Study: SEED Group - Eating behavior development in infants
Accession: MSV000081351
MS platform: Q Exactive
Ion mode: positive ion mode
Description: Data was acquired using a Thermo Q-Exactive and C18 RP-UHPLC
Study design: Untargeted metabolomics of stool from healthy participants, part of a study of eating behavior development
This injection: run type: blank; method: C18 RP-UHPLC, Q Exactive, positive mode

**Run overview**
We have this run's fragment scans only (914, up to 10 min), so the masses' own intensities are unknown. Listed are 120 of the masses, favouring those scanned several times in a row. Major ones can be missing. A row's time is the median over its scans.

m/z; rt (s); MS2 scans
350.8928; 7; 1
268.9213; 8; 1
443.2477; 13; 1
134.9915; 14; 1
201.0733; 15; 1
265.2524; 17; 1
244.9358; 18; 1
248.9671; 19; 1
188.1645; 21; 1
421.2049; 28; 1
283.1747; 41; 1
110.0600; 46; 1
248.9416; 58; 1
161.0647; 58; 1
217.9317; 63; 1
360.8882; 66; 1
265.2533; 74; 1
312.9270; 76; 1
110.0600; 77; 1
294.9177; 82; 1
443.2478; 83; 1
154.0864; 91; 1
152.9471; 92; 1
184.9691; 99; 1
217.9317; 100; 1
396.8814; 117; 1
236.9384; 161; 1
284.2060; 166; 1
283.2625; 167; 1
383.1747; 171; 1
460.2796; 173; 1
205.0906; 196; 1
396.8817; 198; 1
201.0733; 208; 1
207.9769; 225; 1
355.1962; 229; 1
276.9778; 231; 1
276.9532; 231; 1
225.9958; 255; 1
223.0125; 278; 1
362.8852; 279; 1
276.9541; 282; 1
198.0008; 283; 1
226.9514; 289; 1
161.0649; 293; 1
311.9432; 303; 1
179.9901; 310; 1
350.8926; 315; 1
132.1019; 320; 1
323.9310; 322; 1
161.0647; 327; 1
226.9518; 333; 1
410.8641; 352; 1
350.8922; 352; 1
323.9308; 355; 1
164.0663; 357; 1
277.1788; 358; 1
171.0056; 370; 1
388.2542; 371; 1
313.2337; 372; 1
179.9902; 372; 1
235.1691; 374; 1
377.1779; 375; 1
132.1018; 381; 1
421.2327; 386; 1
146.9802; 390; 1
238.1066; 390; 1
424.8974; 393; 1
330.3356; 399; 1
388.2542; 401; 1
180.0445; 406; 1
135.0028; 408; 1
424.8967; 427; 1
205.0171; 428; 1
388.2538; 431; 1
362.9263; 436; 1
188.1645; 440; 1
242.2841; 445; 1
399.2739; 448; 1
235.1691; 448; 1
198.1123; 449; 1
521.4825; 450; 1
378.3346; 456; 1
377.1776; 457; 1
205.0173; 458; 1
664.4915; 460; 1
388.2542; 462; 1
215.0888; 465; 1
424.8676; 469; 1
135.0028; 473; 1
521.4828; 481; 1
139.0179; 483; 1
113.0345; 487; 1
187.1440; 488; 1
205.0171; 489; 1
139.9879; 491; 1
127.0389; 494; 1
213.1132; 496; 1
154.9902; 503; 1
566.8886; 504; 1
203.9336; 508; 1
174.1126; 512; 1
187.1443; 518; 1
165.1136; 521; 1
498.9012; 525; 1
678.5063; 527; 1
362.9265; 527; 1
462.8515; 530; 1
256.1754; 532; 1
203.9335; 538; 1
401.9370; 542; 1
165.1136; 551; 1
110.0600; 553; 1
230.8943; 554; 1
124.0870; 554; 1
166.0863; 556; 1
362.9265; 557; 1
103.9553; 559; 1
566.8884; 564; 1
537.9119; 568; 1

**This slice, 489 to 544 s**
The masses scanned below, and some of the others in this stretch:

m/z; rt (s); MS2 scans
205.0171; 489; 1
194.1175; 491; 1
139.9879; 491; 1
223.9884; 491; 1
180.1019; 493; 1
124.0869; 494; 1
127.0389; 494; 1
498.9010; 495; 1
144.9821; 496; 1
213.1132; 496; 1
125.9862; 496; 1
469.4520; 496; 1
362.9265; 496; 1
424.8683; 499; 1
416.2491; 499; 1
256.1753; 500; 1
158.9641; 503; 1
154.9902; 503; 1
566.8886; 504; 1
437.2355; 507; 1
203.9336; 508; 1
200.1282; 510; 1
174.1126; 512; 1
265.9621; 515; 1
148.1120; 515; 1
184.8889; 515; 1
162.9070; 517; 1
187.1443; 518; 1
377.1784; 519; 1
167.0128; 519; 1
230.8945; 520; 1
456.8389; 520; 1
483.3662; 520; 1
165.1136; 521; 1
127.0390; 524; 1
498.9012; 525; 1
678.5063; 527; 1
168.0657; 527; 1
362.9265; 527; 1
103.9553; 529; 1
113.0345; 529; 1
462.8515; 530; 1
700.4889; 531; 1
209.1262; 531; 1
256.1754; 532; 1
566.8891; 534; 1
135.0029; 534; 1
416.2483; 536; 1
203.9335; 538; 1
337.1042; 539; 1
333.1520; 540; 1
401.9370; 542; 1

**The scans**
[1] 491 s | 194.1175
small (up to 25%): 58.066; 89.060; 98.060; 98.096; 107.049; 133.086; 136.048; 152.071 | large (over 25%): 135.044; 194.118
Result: Tentatively (4-carboxyphenyl)methyl-trimethylazanium, C[N+](C)(C)Cc1ccc(C(=O)O)cc1 (C11H16NO2, [M]+). (p = 0.56).
Peak formulas, by exact mass: 58.066: C3H8N+; 98.060: C5H8NO+; 98.096: C6H12N+; 107.049: C7H7O+; 135.044: C8H7O2+; 152.071: C8H10NO2+; 194.118: precursor
Chance of each structure for C11H16NO2 [M]+: (4-carboxyphenyl)methyl-trimethylazanium, C[N+](C)(C)Cc1ccc(C(=O)O)cc1, p=56%; (3-carboxyphenyl)methyl-trimethylazanium, C[N+](C)(C)Cc1cccc(C(=O)O)c1, p=6%; not listed, p=38%

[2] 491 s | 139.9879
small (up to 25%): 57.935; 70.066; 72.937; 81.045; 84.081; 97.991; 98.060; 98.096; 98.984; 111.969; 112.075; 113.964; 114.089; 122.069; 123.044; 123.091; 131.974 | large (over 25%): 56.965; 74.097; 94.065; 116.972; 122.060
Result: Likely inorganic or metal-containing ion. This scan alone may not settle the call. (p = 0.78)

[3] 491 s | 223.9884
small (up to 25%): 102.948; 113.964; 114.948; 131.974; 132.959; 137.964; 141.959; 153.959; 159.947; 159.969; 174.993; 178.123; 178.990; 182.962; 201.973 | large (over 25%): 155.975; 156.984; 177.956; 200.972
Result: Likely inorganic or metal-containing ion. (p = 0.80)

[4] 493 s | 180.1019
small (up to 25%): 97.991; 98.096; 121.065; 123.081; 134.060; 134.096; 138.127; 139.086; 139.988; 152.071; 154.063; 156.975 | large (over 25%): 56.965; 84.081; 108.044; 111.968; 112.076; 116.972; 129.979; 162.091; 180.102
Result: Likely formula C10H13NO2 ([M+H]+, ion C10H14NO2+). (p = 0.72).
Peak formulas, by exact mass: 84.081: C5H10N+; 98.096: C6H12N+; 108.044: C6H6NO+; 112.076: C6H10NO+; 121.065: C8H9O+; 123.081: C8H11O+; 134.060: C8H8NO+; 134.096: C9H12N+; 152.071: C8H10NO2+; 162.091: C10H12NO+; 180.102: precursor
Chance of each structure for C10H13NO2 [M+H]+: phenacetin, CCOc1ccc(NC(C)=O)cc1, p=20%; not listed, p=80%

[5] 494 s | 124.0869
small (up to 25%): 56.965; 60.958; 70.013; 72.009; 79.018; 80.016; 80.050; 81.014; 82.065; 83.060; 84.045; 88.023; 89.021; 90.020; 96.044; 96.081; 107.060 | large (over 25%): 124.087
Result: Best ion formula, uncertain: C6H10N3+.

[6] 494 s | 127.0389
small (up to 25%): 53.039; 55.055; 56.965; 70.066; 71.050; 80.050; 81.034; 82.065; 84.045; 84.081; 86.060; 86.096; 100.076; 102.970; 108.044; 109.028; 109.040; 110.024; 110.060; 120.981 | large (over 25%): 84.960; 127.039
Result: Composition C6H7O3+; not identified further.

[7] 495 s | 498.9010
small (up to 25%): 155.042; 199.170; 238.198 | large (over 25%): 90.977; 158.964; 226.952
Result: Likely salt cluster ion. (p = 0.96)

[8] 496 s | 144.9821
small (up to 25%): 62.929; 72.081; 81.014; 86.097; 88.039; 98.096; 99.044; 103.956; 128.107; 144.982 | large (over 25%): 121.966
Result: Likely inorganic or metal-containing ion. (p = 0.80)

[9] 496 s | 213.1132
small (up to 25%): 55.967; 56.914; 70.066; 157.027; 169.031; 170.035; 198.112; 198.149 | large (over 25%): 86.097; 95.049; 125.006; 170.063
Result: Fragments with one fitting formula: 95.049 C6H7O+, 70.066 C4H8N+.

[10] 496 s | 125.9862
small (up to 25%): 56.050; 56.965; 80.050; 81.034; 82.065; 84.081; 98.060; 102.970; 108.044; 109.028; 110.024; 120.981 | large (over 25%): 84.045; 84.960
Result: Probably not a sample metabolite as such: calcium adduct ion, CaC3H4NO2+. (p = 0.65)

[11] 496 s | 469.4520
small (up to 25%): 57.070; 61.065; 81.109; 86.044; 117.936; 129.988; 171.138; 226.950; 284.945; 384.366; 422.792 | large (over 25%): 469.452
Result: Fragments with one fitting formula: 61.065 C3H9O+, 57.070 C4H9+.

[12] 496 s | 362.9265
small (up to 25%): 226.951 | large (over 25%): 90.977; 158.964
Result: Likely salt cluster ion. (p = 0.94)

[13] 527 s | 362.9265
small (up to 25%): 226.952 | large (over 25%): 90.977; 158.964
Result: Likely salt cluster ion. (p = 0.94)

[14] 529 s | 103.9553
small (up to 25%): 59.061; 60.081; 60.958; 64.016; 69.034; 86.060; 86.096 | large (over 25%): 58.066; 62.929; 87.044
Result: Not annotated.

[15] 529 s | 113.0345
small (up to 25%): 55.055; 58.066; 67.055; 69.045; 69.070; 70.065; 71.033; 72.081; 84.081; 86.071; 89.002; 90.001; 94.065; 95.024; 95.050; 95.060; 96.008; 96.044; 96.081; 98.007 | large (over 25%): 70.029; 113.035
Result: Tentatively Uracil, O=c1cc[nH]c(=O)[nH]1 (C4H4N2O2, [M+H]+).

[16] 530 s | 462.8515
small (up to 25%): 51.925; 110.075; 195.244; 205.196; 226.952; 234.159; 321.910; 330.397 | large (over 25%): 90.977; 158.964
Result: Probably not a sample metabolite as such: salt cluster ion, C4H8O10Cl2Na6K+. (p = 0.87)

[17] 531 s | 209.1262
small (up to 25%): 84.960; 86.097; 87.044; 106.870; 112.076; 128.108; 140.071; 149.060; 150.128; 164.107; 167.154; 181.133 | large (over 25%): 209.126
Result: Composition C9H18N2NaO2+; not identified further. Another ion of the same compound would help confirm this.

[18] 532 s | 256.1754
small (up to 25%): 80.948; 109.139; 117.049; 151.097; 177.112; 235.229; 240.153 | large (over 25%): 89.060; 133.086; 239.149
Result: Likely pentaethylene glycol, OCCOCCOCCOCCOCCO or a close isomer (C10H22O6, [M+NH4]+). (p = 0.75). Likely class: Organooxygen compounds.
Peak formulas, by exact mass: 89.060: C4H9O2+; 133.086: C6H13O3+; 177.112: C8H17O4+; 239.149: C10H23O6+
Chance of each structure for C10H22O6 [M+NH4]+: pentaethylene glycol, OCCOCCOCCOCCOCCO, p=45%; not listed, p=55%

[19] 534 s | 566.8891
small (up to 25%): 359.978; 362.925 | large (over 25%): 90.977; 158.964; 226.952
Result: Likely salt cluster ion. (p = 0.80)

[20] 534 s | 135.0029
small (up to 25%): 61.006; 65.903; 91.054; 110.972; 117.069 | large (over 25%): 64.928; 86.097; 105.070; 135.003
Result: Likely inorganic or metal-containing ion. This scan alone may not settle the call. (p = 0.76)

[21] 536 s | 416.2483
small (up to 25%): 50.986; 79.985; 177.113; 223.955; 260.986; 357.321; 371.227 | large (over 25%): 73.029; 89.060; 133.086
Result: Likely formula C17H34O10 ([M+NH4]+, ion C17H38NO10+). (p = 0.90). Likely class: Carboxylic acids and derivatives.
Peak formulas, by exact mass: 73.029: C3H5O2+; 89.060: C4H9O2+; 133.086: C6H13O3+; 177.113: C8H17O4+; 371.227: C16H35O9+
Chance of each structure for C17H34O10 [M+NH4]+: O=COCCOCCOCCOCCOCCOCCOCCOCCO (in silico), p=21%; not listed, p=79%

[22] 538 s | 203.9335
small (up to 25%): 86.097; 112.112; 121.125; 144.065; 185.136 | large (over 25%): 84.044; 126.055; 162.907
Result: Unknown.

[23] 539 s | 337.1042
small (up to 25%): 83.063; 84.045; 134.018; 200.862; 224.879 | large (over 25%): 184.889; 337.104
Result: Composition C18H18NaO5+; not identified further. Another ion of the same compound would help confirm this.

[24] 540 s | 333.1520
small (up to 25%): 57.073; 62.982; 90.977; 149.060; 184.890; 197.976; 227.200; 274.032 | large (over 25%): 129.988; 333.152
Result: Best ion formula, uncertain: C18H22NO5+. The selected precursor is its M+1 isotope peak.

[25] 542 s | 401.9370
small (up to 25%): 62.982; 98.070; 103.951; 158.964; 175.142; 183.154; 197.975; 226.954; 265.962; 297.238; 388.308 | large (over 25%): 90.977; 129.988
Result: Likely inorganic or metal-containing ion. (p = 0.80)

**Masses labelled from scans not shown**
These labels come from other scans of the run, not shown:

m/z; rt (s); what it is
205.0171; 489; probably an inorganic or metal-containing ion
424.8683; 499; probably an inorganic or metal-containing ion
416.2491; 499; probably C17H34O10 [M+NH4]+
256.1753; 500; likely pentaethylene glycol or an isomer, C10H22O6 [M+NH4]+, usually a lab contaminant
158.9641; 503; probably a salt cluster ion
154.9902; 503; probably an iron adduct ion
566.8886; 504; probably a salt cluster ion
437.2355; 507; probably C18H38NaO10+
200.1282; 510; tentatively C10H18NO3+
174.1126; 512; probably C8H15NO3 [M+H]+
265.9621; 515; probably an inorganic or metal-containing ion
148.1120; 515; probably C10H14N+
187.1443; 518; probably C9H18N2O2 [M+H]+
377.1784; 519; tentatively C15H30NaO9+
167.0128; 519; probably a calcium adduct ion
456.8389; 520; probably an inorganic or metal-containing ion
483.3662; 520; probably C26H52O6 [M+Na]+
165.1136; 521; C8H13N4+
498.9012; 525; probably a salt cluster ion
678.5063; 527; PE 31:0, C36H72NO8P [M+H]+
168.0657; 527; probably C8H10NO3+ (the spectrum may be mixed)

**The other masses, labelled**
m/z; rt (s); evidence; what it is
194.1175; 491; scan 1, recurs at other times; tentatively (4-carboxyphenyl)methyl-trimethylazanium, C11H16NO2 [M]+, usually a lab contaminant (perhaps background, or a peak's tail)
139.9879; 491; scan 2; probably an inorganic or metal-containing ion
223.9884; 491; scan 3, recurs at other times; probably an inorganic or metal-containing ion (perhaps background, or a peak's tail)
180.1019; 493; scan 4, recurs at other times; probably C10H13NO2 [M+H]+ (perhaps background, or a peak's tail)
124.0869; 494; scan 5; tentatively C6H10N3+
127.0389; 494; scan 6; probably C6H7O3+
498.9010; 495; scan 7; probably a salt cluster ion
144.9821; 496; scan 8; probably an inorganic or metal-containing ion
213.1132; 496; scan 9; unlabelled
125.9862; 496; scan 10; probably a calcium adduct ion
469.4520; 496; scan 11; unlabelled
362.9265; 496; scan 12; probably a salt cluster ion
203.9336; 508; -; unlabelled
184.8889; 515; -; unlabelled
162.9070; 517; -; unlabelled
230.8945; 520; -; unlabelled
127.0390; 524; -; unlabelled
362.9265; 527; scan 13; probably a salt cluster ion
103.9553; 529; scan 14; unlabelled
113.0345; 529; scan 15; tentatively Uracil, C4H4N2O2 [M+H]+
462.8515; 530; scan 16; probably a salt cluster ion
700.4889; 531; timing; probably [M+Na]+ of the molecule that gives 678.5063 (PE 31:0)
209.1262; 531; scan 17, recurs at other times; probably C9H18N2NaO2+ (perhaps background, or a peak's tail)
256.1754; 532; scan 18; likely pentaethylene glycol or an isomer, C10H22O6 [M+NH4]+, usually a lab contaminant
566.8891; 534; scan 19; probably a salt cluster ion
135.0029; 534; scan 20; probably an inorganic or metal-containing ion
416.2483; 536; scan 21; probably C17H34O10 [M+NH4]+
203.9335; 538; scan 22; unlabelled
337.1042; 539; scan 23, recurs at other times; probably C18H18NaO5+ (perhaps background, or a peak's tail)
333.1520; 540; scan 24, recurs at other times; perhaps an isotope peak of C18H22NO5+ (perhaps background, or a peak's tail)
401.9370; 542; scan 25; probably an inorganic or metal-containing ion

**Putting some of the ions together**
- At 527 s, 2 masses probably come from one molecule, PE 31:0 (C36H72NO8P): 678.5063 [M+H]+ and 700.4889 [M+Na]+.